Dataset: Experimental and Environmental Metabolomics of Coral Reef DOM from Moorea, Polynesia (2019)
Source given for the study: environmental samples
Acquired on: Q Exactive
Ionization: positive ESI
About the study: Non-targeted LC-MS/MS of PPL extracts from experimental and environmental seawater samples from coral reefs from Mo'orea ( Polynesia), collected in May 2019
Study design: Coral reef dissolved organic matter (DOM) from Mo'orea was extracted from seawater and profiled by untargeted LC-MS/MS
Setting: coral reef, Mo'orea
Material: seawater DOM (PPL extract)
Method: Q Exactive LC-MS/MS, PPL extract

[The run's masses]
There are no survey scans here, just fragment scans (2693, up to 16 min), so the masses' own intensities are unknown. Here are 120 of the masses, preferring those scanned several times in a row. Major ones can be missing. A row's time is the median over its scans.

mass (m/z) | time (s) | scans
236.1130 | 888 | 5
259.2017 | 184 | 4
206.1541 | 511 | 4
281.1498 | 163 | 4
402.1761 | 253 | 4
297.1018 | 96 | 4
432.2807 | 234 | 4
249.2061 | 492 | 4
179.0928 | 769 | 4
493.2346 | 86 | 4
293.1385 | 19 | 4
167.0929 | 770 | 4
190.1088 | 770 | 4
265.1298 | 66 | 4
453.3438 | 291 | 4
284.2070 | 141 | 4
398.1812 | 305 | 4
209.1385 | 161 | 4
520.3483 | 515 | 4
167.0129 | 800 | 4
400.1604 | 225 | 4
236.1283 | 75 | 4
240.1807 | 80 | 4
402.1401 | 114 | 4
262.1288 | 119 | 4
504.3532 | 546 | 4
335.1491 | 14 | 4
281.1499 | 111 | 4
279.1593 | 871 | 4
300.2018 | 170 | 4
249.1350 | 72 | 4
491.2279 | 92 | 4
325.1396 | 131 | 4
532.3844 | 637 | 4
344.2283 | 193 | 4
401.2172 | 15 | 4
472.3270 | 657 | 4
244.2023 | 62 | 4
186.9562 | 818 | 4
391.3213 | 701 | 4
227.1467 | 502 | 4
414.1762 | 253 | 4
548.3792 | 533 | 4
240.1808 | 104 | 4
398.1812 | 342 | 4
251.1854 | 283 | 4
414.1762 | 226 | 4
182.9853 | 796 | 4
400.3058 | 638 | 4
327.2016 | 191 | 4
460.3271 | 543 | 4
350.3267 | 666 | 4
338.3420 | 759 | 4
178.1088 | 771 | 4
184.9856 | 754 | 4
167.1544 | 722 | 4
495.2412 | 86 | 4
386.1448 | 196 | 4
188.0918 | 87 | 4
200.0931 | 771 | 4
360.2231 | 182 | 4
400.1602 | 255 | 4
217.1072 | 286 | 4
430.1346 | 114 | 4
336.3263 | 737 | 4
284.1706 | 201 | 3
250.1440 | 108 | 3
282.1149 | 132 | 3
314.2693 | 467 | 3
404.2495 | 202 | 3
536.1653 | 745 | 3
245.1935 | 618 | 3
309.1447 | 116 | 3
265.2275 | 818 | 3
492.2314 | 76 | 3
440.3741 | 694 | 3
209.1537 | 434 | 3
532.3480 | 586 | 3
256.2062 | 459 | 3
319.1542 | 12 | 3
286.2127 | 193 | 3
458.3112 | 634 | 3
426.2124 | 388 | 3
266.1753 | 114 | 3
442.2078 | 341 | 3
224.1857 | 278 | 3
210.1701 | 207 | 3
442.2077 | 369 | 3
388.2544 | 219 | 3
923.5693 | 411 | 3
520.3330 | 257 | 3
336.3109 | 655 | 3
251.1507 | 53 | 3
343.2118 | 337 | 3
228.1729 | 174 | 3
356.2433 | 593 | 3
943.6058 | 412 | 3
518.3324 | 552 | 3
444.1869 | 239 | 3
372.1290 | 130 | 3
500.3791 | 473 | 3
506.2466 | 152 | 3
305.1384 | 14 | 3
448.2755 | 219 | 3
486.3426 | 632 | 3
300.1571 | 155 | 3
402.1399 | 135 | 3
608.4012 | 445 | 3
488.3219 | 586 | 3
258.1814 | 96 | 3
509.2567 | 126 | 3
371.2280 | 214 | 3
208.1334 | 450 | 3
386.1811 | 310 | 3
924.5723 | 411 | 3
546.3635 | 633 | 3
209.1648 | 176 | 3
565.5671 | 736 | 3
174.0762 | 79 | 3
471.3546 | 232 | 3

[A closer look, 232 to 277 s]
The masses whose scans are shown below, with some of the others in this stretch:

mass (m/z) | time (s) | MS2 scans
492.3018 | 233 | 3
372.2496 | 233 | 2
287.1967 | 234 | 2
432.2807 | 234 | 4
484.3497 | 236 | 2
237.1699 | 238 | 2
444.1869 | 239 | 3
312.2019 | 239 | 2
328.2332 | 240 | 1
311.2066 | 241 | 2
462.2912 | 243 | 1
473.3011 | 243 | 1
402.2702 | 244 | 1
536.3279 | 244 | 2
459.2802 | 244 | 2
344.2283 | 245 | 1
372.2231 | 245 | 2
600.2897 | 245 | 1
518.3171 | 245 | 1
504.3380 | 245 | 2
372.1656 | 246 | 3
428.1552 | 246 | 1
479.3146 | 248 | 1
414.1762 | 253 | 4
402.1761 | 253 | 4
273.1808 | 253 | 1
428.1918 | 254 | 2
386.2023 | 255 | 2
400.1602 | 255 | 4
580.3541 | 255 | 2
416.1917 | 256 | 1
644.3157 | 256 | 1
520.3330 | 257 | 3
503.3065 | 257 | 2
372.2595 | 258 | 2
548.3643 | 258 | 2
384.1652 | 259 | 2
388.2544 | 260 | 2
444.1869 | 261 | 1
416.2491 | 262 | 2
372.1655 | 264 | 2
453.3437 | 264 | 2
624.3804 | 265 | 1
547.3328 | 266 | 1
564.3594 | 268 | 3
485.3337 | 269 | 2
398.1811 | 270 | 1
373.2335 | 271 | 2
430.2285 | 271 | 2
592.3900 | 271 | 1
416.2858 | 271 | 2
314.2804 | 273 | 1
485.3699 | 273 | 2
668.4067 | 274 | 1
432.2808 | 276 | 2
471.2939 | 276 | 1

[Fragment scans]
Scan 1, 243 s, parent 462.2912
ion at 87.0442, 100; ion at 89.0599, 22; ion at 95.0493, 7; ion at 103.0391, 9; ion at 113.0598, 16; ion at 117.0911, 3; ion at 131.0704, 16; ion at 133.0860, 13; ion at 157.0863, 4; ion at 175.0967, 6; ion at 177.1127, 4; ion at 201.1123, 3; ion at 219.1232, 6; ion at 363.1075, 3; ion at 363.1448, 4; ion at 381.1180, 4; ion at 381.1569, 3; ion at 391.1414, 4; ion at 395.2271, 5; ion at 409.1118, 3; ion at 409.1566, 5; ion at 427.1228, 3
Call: Ion C19H44NO11+, likely [M+NH4]+ of C19H40O11; structure open. Confidence 0.73. Class: Organooxygen compounds.
Possible structures for C19H40O11 [M+NH4]+ (probability):
- COC(O)COCCOCCOCCOCCOCCOCCOCCOCCO (18%)
- OCCOCCOCCOCCOCCOCCOCCOCCOCCOCO (5%)
- other (77%)
Peaks:
- 87.0442 C4H7O2+
- 89.0599 C4H9O2+
- 95.0493 C6H7O+
- 103.0391 C4H7O3+
- 113.0598 C6H9O2+
- 131.0704 C6H11O3+
- 133.0860 C6H13O3+
- 175.0967 C8H15O4+
- 219.1232 C10H19O5+
- 395.2271 C18H35O9+

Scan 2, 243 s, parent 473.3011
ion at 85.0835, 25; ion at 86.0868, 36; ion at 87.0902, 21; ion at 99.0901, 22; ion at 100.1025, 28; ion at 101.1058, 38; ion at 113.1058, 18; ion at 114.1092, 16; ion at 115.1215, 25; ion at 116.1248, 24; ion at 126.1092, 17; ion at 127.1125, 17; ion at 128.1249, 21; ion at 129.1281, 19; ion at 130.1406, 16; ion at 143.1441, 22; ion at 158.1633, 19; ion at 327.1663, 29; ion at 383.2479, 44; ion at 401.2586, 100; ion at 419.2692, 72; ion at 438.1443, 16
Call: Precursor loses 3 H2O to 419.2692. Fragments with one fitting formula: 129.1281 C8H17O+, 127.1125 C8H15O+. No confident formula. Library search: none.

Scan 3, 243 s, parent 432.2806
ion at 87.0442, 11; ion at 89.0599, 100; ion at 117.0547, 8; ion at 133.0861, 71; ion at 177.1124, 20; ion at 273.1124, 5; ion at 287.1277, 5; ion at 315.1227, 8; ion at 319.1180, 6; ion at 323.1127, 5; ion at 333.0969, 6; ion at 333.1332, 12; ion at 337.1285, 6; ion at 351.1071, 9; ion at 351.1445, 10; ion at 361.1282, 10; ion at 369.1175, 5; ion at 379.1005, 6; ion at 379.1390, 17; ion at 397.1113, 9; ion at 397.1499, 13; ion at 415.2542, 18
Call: Best ion formula, uncertain: C18H42NO10+. Confidence 0.81.
Peaks:
- 87.0442 C4H7O2+
- 89.0599 C4H9O2+
- 117.0547 C5H9O3+
- 133.0861 C6H13O3+
- 177.1124 C8H17O4+
- 415.2542 C18H39O10+

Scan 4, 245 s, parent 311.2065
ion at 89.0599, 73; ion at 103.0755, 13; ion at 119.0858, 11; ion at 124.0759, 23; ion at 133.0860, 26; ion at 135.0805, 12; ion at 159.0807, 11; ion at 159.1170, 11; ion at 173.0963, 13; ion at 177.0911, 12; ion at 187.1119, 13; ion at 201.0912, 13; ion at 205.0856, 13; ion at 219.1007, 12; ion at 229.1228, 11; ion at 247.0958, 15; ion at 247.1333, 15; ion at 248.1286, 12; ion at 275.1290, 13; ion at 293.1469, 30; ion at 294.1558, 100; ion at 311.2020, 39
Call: Best ion formula, uncertain: C14H31O7+. This scan alone may not settle the call. Some main peaks are unassigned, so the spectrum may be mixed.

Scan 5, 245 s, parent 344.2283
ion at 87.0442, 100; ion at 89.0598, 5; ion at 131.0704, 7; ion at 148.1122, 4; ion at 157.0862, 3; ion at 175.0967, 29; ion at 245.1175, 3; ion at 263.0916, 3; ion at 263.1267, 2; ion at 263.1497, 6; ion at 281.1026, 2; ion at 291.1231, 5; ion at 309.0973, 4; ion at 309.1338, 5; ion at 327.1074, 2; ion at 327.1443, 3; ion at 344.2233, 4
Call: Tentatively heptaethylene glycol, OCCOCCOCCOCCOCCOCCOCCO (C14H30O8, [M+NH4]+). Confidence 0.69.
Possible structures for C14H30O8 [M+NH4]+ (probability):
- heptaethylene glycol, OCCOCCOCCOCCOCCOCCOCCO (69%)
- other (31%)
Peaks:
- 87.0442 C4H7O2+
- 89.0598 C4H9O2+
- 131.0704 C6H11O3+
- 175.0967 C8H15O4+
- 263.1497 C12H23O6+

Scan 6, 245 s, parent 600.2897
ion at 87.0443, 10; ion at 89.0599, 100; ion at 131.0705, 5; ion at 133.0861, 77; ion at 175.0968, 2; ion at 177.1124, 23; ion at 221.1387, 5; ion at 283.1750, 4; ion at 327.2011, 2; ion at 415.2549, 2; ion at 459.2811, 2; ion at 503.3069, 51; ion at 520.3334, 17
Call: Tentatively O=S(=O)(O)OCCOCCOCCOCCOCCOCCOCCOCCOCCOCCOCCO (C22H46O15S, [M+NH4]+). Confidence 0.67.
Possible structures for C22H46O15S [M+NH4]+ (probability):
- O=S(=O)(O)OCCOCCOCCOCCOCCOCCOCCOCCOCCOCCOCCO (67%)
- other (33%)
Peaks:
- 87.0443 C4H7O2+
- 89.0599 C4H9O2+
- 131.0705 C6H11O3+
- 133.0861 C6H13O3+
- 177.1124 C8H17O4+
- 221.1387 C10H21O5+
- 503.3069 C22H47O12+

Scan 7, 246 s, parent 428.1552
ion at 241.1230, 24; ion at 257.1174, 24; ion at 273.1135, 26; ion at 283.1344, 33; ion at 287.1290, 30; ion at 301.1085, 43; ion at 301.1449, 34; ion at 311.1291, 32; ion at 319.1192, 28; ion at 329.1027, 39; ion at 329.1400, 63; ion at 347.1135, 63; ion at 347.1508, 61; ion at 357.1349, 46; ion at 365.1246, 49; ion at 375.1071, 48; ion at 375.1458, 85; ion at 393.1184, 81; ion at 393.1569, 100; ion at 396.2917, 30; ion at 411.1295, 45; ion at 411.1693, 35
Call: Ion C19H26NO10+, likely [M+NH4]+ of C19H22O10; structure open. Confidence 0.91.
Peaks:
- 241.1230 C16H17O2+
- 257.1174 C16H17O3+
- 273.1135 C16H17O4+
- 287.1290 C17H19O4+
- 301.1085 C17H17O5+
- 301.1449 C18H21O4+
- 319.1192 C17H19O6+
- 329.1027 C18H17O6+
- 347.1135 C18H19O7+
- 365.1246 C18H21O8+
- 375.1071 C19H19O8+
- 393.1184 C19H21O9+
- 411.1295 C19H23O10+

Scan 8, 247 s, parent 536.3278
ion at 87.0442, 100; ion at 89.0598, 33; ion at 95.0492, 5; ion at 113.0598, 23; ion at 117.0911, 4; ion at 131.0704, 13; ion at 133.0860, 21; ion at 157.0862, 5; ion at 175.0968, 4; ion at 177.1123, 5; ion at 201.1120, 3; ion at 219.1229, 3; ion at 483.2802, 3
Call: Ion C22H50NO13+, likely [M+NH4]+ of C22H46O13; structure open. Confidence 0.84. Class: Organooxygen compounds.
Peaks:
- 87.0442 C4H7O2+
- 89.0598 C4H9O2+
- 95.0492 C6H7O+
- 113.0598 C6H9O2+
- 131.0704 C6H11O3+
- 133.0860 C6H13O3+
- 157.0862 C8H13O3+
- 175.0968 C8H15O4+
- 177.1123 C8H17O4+

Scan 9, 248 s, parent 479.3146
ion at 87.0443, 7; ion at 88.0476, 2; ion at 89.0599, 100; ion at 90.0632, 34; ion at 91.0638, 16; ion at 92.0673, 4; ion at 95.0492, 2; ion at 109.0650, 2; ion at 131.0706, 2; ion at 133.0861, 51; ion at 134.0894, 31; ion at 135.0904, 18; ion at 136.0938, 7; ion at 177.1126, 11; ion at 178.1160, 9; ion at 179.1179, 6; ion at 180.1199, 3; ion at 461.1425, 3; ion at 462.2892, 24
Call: Precursor loses NH3 to 462.2892. Fragments with one fitting formula: 133.0861 C6H13O3+, 89.0599 C4H9O2+, 87.0443 C4H7O2+. Possible markers: 133.0861 (polyethylene glycol unit), 89.0599 (polyethylene glycol unit). No confident formula. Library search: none.

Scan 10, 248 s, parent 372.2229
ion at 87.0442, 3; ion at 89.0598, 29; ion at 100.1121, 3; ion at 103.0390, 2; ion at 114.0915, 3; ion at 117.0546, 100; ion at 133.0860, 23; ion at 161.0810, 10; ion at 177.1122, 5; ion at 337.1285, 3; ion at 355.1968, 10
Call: Likely COC(=O)COCCOCCOCCOCCOCCOCCO (C15H30O9, [M+NH4]+). Confidence 0.73. Class: Carboxylic acids and derivatives.
Possible structures for C15H30O9 [M+NH4]+ (probability):
- COC(=O)COCCOCCOCCOCCOCCOCCO (73%)
- O=C(O)CCOCCOCCOCCOCCOCCOCCO (5%)
- other (22%)
Peaks:
- 89.0598 C4H9O2+ (piece *CCOCCO)
- 117.0546 C5H9O3+
- 133.0860 C6H13O3+ (piece *CCOCCOCCO)
- 161.0810 C7H13O4+
- 177.1122 C8H17O4+ (piece *CCOCCOCCOCCO)
- 355.1968 C15H31O9+

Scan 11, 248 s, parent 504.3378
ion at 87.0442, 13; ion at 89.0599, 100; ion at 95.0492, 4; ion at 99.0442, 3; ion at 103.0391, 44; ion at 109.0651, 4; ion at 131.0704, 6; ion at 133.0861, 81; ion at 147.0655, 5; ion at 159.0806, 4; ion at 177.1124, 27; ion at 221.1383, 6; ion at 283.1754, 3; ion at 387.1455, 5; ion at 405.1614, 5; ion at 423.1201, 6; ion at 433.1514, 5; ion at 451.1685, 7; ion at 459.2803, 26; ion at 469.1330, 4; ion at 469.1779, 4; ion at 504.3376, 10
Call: Ion C22H50NO11+, likely [M+NH4]+ of C22H46O11; structure open. Confidence 0.74. Class: Organooxygen compounds.
Peaks:
- 87.0442 C4H7O2+
- 89.0599 C4H9O2+
- 95.0492 C6H7O+
- 103.0391 C4H7O3+
- 109.0651 C7H9O+
- 131.0704 C6H11O3+
- 133.0861 C6H13O3+
- 147.0655 C6H11O4+
- 177.1124 C8H17O4+
- 221.1383 C10H21O5+
- 459.2803 C20H43O11+
- 504.3376 C22H50NO11+ precursor

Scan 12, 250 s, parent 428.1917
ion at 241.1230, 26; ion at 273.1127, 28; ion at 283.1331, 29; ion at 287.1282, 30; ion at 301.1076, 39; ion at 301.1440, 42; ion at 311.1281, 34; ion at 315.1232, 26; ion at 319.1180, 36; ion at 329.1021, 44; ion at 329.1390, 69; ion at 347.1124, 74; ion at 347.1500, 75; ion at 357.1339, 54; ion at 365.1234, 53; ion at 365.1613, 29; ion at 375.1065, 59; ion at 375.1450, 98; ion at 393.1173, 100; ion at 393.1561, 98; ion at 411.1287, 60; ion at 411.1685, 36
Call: Ion C20H30NO9+, likely [M+NH4]+ of C20H26O9; structure open. Confidence 0.97.
Peaks:
- 283.1331 C18H19O3+
- 287.1282 C17H19O4+
- 301.1076 C17H17O5+
- 301.1440 C18H21O4+
- 311.1281 C19H19O4+
- 315.1232 C18H19O5+
- 319.1180 C17H19O6+
- 329.1021 C18H17O6+
- 329.1390 C19H21O5+
- 347.1124 C18H19O7+
- 347.1500 C19H23O6+
- 357.1339 C20H21O6+
- 365.1234 C18H21O8+
- 365.1613 C19H25O7+
- 375.1450 C20H23O7+
- 393.1561 C20H25O8+

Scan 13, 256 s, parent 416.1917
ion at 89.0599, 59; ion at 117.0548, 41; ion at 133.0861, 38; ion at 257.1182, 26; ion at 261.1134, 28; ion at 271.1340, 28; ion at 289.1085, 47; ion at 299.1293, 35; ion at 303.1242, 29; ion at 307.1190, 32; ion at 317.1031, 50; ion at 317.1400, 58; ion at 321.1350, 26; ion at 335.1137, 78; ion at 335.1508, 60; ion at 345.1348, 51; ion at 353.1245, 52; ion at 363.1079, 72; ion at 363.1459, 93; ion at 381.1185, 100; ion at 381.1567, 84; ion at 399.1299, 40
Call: Ion C19H30NO9+, likely [M+NH4]+ of C19H26O9; structure open. Confidence 0.96.
Peaks:
- 89.0599 C4H9O2+
- 117.0548 C5H9O3+
- 133.0861 C6H13O3+
- 257.1182 C16H17O3+
- 271.1340 C17H19O3+
- 289.1085 C16H17O5+
- 299.1293 C18H19O4+
- 303.1242 C17H19O5+
- 307.1190 C16H19O6+
- 317.1031 C17H17O6+
- 335.1137 C17H19O7+
- 345.1348 C19H21O6+
- 353.1245 C17H21O8+

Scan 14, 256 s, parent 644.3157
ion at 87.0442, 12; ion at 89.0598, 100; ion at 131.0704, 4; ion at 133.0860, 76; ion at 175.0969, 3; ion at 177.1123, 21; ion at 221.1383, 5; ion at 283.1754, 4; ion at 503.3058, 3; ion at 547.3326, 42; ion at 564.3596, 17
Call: Tentatively O=S(=O)(O)OCCOCCOCCOCCOCCOCCOCCOCCOCCOCCOCCOCCO (C24H50O16S, [M+NH4]+). Confidence 0.64.
Possible structures for C24H50O16S [M+NH4]+ (probability):
- O=S(=O)(O)OCCOCCOCCOCCOCCOCCOCCOCCOCCOCCOCCOCCO (64%)
- other (36%)
Peaks:
- 87.0442 C4H7O2+
- 89.0598 C4H9O2+
- 131.0704 C6H11O3+
- 133.0860 C6H13O3+
- 177.1123 C8H17O4+
- 221.1383 C10H21O5+
- 547.3326 C24H51O13+

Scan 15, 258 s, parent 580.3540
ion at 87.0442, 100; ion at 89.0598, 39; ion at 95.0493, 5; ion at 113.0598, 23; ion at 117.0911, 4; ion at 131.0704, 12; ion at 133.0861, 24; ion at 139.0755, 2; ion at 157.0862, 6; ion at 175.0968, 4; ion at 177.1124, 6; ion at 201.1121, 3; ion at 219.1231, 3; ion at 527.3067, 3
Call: Best ion formula, uncertain: C24H54NO14+. Confidence 0.66. Class: Organooxygen compounds.
Possible structures for C24H50O14 [M+NH4]+ (probability):
- OCCOCCOCCOCCOCCOCCOCCOCCOCCOCCOCCOCCOO (20%)
- OCCOCCOCCOCCOCCOCCOOCCOCCOCCOCCOCCOCCO (4%)
- other (76%)
Peaks:
- 87.0442 C4H7O2+
- 89.0598 C4H9O2+
- 95.0493 C6H7O+
- 113.0598 C6H9O2+
- 117.0911 C6H13O2+
- 131.0704 C6H11O3+
- 133.0861 C6H13O3+
- 157.0862 C8H13O3+
- 175.0968 C8H15O4+
- 177.1124 C8H17O4+

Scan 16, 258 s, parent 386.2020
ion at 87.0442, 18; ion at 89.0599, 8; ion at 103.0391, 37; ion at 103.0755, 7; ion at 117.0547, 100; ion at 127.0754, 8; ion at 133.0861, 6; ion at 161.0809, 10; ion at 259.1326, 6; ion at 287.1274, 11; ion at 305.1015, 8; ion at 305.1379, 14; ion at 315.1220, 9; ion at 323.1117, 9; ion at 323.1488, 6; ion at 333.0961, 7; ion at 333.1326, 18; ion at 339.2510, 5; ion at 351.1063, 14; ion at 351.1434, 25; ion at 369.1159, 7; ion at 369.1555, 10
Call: Tentatively COC(=O)COCCOCCOCCOCCOCCOCC(=O)O or a related isomer (C15H28O10, [M+NH4]+). Confidence 0.51.
Possible structures for C15H28O10 [M+NH4]+ (probability):
- COC(=O)COCCOCCOCCOCCOCCOCC(=O)O (25%)
- other (75%)
Peaks:
- 87.0442 C4H7O2+
- 89.0599 C4H9O2+
- 103.0391 C4H7O3+
- 103.0755 C5H11O2+
- 117.0547 C5H9O3+
- 127.0754 C7H11O2+
- 133.0861 C6H13O3+
- 161.0809 C7H13O4+

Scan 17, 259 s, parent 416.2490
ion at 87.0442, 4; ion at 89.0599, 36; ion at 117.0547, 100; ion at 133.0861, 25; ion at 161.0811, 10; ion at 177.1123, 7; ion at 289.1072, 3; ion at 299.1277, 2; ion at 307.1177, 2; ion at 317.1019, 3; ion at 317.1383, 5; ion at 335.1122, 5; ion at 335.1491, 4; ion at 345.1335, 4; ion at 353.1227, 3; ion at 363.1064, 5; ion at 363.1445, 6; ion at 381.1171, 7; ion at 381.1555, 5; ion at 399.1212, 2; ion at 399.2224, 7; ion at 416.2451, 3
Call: Tentatively COC(=O)COCCOCCOCCOCCOCCOCCOCCO or a related isomer (C17H34O10, [M+NH4]+). Confidence 0.52. Class: Carboxylic acids and derivatives.
Possible structures for C17H34O10 [M+NH4]+ (probability):
- COC(=O)COCCOCCOCCOCCOCCOCCOCCO (38%)
- other (62%)
Peaks:
- 89.0599 C4H9O2+
- 117.0547 C5H9O3+
- 133.0861 C6H13O3+
- 161.0811 C7H13O4+
- 177.1123 C8H17O4+
- 399.2224 C17H35O10+
- 416.2451 C17H38NO10+ precursor

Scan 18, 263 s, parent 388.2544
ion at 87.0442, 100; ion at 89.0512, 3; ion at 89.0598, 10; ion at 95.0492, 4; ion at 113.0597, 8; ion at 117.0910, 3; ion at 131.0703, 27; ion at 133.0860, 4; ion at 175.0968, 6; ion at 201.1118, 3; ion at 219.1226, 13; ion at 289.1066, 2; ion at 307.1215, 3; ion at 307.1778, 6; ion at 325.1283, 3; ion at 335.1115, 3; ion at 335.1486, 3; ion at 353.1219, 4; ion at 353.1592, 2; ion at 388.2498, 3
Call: Tentatively Octaethylene glycol, OCCOCCOCCOCCOCCOCCOCCOCCO (C16H34O9, [M+NH4]+). Confidence 0.56.
Possible structures for C16H34O9 [M+NH4]+ (probability):
- Octaethylene glycol, OCCOCCOCCOCCOCCOCCOCCOCCO (56%)
- other (44%)
Peaks:
- 87.0442 C4H7O2+
- 89.0598 C4H9O2+
- 113.0597 C6H9O2+
- 131.0703 C6H11O3+
- 133.0860 C6H13O3+
- 175.0968 C8H15O4+

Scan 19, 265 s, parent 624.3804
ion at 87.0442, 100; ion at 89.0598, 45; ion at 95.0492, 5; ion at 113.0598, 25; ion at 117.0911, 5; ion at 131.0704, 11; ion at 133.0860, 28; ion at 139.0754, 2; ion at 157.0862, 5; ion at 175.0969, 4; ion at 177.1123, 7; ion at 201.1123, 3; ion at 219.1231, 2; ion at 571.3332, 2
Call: Best ion formula, uncertain: C26H58NO15+. This ion alone may not settle the call. Confidence 0.77.
Peaks:
- 87.0442 C4H7O2+
- 89.0598 C4H9O2+
- 95.0492 C6H7O+
- 113.0598 C6H9O2+
- 117.0911 C6H13O2+
- 131.0704 C6H11O3+
- 133.0860 C6H13O3+
- 157.0862 C8H13O3+
- 177.1123 C8H17O4+

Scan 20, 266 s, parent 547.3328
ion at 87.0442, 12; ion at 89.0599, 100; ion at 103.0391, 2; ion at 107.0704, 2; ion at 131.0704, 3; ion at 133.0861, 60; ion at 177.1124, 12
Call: Likely dodecaethylene glycol, OCCOCCOCCOCCOCCOCCOCCOCCOCCOCCOCCOCCO (C24H50O13, [M+H]+). Confidence 0.84. Class: Organooxygen compounds.
Possible structures for C24H50O13 [M+H]+ (probability):
- dodecaethylene glycol, OCCOCCOCCOCCOCCOCCOCCOCCOCCOCCOCCOCCO (84%)
- other (16%)
Peaks:
- 87.0442 C4H7O2+
- 89.0599 C4H9O2+ (piece *CCOCCO)
- 133.0861 C6H13O3+ (piece *CCOCCOCCO)
- 177.1124 C8H17O4+ (piece *CCOCCOCCOCCO)

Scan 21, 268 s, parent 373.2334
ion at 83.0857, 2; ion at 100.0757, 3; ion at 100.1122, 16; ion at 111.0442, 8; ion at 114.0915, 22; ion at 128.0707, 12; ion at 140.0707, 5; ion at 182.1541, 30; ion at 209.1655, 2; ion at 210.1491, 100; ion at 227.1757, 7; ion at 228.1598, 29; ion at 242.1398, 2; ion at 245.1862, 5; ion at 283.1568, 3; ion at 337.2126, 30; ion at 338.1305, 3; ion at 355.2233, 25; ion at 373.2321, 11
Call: Tentatively O=C(O)CCCCC(=O)NCCCCCCNC(=O)CCCCC(=O)O or a related isomer (C18H32N2O6, [M+H]+). Confidence 0.51. Class: Carboxylic acids and derivatives.
Possible structures for C18H32N2O6 [M+H]+ (probability):
- O=C(O)CCCCC(=O)NCCCCCCNC(=O)CCCCC(=O)O (25%)
- other (75%)
Peaks:
- 100.1122 C6H14N+
- 111.0442 C6H7O2+
- 114.0915 C6H12NO+
- 128.0707 C6H10NO2+
- 140.0707 C7H10NO2+
- 182.1541 C11H20NO+
- 210.1491 C12H20NO2+
- 227.1757 C12H23N2O2+
- 228.1598 C12H22NO3+
- 245.1862 C12H25N2O3+
- 337.2126 C18H29N2O4+
- 355.2233 C18H31N2O5+
- 373.2321 C18H33N2O6+ precursor

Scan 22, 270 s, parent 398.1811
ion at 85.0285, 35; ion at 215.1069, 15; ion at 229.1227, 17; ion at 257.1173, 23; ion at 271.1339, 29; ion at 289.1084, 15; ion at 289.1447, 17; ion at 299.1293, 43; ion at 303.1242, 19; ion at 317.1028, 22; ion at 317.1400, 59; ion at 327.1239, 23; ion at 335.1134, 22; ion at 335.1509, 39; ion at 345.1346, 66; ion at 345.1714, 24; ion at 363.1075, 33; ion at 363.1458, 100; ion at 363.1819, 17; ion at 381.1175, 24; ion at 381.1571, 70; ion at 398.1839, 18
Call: Ion C19H28NO8+, likely [M+NH4]+ of C19H24O8; structure open. Confidence 0.95.
Peaks:
- 85.0285 C4H5O2+
- 215.1069 C14H15O2+
- 229.1227 C15H17O2+
- 257.1173 C16H17O3+
- 271.1339 C17H19O3+
- 289.1084 C16H17O5+
- 289.1447 C17H21O4+
- 299.1293 C18H19O4+
- 303.1242 C17H19O5+
- 317.1028 C17H17O6+
- 327.1239 C19H19O5+
- 335.1134 C17H19O7+
- 345.1346 C19H21O6+
- 398.1839 C19H28NO8+ precursor

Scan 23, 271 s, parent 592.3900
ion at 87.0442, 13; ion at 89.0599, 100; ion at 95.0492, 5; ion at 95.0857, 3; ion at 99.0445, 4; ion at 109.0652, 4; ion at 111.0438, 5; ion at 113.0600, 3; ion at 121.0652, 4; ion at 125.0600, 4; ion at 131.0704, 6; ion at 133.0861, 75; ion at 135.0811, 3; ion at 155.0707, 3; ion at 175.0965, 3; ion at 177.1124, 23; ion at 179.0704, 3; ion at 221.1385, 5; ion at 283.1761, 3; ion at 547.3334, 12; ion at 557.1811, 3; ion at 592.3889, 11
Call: Ion C26H58NO13+, likely [M+NH4]+ of C26H54O13; structure open. Confidence 0.74. Class: Organooxygen compounds.
Peaks:
- 87.0442 C4H7O2+
- 89.0599 C4H9O2+
- 95.0492 C6H7O+
- 99.0445 C5H7O2+
- 109.0652 C7H9O+
- 111.0438 C6H7O2+
- 131.0704 C6H11O3+
- 133.0861 C6H13O3+
- 177.1124 C8H17O4+
- 221.1385 C10H21O5+
- 547.3334 C24H51O13+
- 592.3889 C26H58NO13+ precursor

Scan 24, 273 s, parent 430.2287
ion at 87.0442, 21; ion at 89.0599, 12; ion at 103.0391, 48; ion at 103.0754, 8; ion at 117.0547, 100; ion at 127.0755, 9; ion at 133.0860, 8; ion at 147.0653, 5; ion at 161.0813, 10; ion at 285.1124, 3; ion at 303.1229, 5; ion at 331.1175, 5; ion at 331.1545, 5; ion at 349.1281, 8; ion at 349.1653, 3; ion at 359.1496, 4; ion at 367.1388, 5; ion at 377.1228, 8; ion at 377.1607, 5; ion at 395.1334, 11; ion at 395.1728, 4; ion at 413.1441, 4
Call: Ion C17H36NO11+, likely [M+NH4]+ of C17H32O11; structure open. Confidence 0.99. Class: Carboxylic acids and derivatives.
Possible structures for C17H32O11 [M+NH4]+ (probability):
- COC(=O)COCCOCCOCCOCCOCCOCCOCC(=O)O (44%)
- other (56%)
Peaks:
- 87.0442 C4H7O2+
- 89.0599 C4H9O2+
- 103.0391 C4H7O3+
- 103.0754 C5H11O2+
- 117.0547 C5H9O3+
- 127.0755 C7H11O2+
- 133.0860 C6H13O3+
- 147.0653 C6H11O4+
- 161.0813 C7H13O4+

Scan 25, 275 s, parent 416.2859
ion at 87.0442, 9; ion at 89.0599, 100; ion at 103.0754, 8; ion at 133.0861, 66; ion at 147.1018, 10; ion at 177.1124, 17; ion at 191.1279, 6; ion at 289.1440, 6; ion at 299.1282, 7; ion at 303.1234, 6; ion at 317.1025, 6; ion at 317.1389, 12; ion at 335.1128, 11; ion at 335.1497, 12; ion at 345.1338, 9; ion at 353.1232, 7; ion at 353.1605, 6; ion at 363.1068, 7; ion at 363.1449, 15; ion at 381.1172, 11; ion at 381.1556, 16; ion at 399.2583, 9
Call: Ion C18H42NO9+, likely [M+NH4]+ of C18H38O9; structure open. Confidence 0.97. Class: Organooxygen compounds.
Peaks:
- 87.0442 C4H7O2+
- 89.0599 C4H9O2+
- 103.0754 C5H11O2+
- 133.0861 C6H13O3+
- 147.1018 C7H15O3+
- 177.1124 C8H17O4+
- 191.1279 C9H19O4+
- 399.2583 C18H39O9+

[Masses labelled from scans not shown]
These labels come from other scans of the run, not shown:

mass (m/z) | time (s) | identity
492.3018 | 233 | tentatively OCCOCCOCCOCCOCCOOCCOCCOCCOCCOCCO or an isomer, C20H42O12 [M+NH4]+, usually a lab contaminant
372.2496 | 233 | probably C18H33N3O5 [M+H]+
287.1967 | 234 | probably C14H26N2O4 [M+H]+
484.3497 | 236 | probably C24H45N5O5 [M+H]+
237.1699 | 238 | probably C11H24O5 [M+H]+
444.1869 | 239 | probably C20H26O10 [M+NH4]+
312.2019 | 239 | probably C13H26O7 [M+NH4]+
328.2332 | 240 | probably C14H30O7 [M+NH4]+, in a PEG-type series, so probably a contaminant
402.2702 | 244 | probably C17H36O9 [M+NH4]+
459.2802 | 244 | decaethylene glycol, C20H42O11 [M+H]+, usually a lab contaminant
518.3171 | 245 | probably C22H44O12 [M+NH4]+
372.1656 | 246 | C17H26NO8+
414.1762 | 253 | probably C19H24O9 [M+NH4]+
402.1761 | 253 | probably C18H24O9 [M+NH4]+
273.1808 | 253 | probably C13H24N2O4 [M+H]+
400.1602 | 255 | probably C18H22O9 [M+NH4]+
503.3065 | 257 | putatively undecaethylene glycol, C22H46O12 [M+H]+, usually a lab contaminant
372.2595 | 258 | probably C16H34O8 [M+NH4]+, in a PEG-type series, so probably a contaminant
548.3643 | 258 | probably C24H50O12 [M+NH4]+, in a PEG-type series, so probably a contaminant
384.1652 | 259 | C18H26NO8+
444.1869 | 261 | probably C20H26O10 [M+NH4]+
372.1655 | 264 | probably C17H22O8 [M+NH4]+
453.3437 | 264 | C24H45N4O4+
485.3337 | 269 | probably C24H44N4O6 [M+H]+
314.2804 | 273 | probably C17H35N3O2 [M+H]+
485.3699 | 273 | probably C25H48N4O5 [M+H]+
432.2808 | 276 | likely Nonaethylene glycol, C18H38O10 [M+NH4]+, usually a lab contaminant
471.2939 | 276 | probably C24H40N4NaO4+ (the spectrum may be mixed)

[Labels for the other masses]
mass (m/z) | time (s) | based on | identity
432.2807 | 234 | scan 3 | tentatively C18H42NO10+, in a PEG-type series, so probably a contaminant
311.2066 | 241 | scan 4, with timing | probably [M+H]+ of the molecule that gives 328.2332 (C14H30O7), in a PEG-type series, so probably a contaminant
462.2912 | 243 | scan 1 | probably C19H40O11 [M+NH4]+
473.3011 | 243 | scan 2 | unknown
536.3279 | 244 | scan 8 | probably C22H46O13 [M+NH4]+, in a PEG-type series, so probably a contaminant
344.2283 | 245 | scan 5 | tentatively heptaethylene glycol, C14H30O8 [M+NH4]+, usually a lab contaminant
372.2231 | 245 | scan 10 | likely COC(=O)COCCOCCOCCOCCOCCOCCO, C15H30O9 [M+NH4]+, usually a lab contaminant
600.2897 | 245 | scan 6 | tentatively O=S(=O)(O)OCCOCCOCCOCCOCCOCCOCCOCCOCCOCCOCCO, C22H46O15S [M+NH4]+, usually a lab contaminant
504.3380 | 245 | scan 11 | probably C22H46O11 [M+NH4]+, in a PEG-type series, so probably a contaminant
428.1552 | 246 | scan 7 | probably C19H22O10 [M+NH4]+
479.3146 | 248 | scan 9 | unknown
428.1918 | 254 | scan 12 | probably C20H26O9 [M+NH4]+
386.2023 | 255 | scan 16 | tentatively COC(=O)COCCOCCOCCOCCOCCOCC(=O)O or an isomer, C15H28O10 [M+NH4]+, usually a lab contaminant
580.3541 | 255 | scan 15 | tentatively C24H54NO14+, in a PEG-type series, so probably a contaminant
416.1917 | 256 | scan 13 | probably C19H26O9 [M+NH4]+
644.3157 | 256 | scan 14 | tentatively O=S(=O)(O)OCCOCCOCCOCCOCCOCCOCCOCCOCCOCCOCCOCCO, C24H50O16S [M+NH4]+, usually a lab contaminant
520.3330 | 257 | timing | probably [M+NH4]+ of the molecule that gives 503.3065 (putatively undecaethylene glycol), usually a lab contaminant
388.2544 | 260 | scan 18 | tentatively Octaethylene glycol, C16H34O9 [M+NH4]+, usually a lab contaminant
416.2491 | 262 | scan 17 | tentatively COC(=O)COCCOCCOCCOCCOCCOCCOCCO or an isomer, C17H34O10 [M+NH4]+, usually a lab contaminant
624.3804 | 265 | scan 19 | tentatively C26H58NO15+, in a PEG-type series, so probably a contaminant
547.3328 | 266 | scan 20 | likely dodecaethylene glycol, C24H50O13 [M+H]+, usually a lab contaminant
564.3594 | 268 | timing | probably [M+NH4]+ of the molecule that gives 547.3328 (likely dodecaethylene glycol), usually a lab contaminant
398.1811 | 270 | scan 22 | probably C19H24O8 [M+NH4]+
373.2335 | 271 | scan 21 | tentatively O=C(O)CCCCC(=O)NCCCCCCNC(=O)CCCCC(=O)O or an isomer, C18H32N2O6 [M+H]+, usually a lab contaminant
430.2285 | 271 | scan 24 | probably C17H32O11 [M+NH4]+, in a PEG-type series, so probably a contaminant
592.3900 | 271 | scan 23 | probably C26H54O13 [M+NH4]+, in a PEG-type series, so probably a contaminant
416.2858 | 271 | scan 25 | probably C18H38O9 [M+NH4]+, in a PEG-type series, so probably a contaminant
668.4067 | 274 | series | probably an ethoxylated polymer, in a series with steps of C2H4O

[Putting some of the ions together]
- At 240 s, 2 masses probably come from one molecule, C14H30O7, in a PEG-type series, so probably a contaminant: 328.2332 [M+NH4]+ and 311.2066 [M+H]+.
- At 257 s, 2 masses probably come from one molecule, putatively undecaethylene glycol (C22H46O12), usually a lab contaminant: 503.3065 [M+H]+ and 520.3330 [M+NH4]+.
- At 266 s, 2 masses probably come from one molecule, likely dodecaethylene glycol (C24H50O13), usually a lab contaminant: 547.3328 [M+H]+ and 564.3594 [M+NH4]+.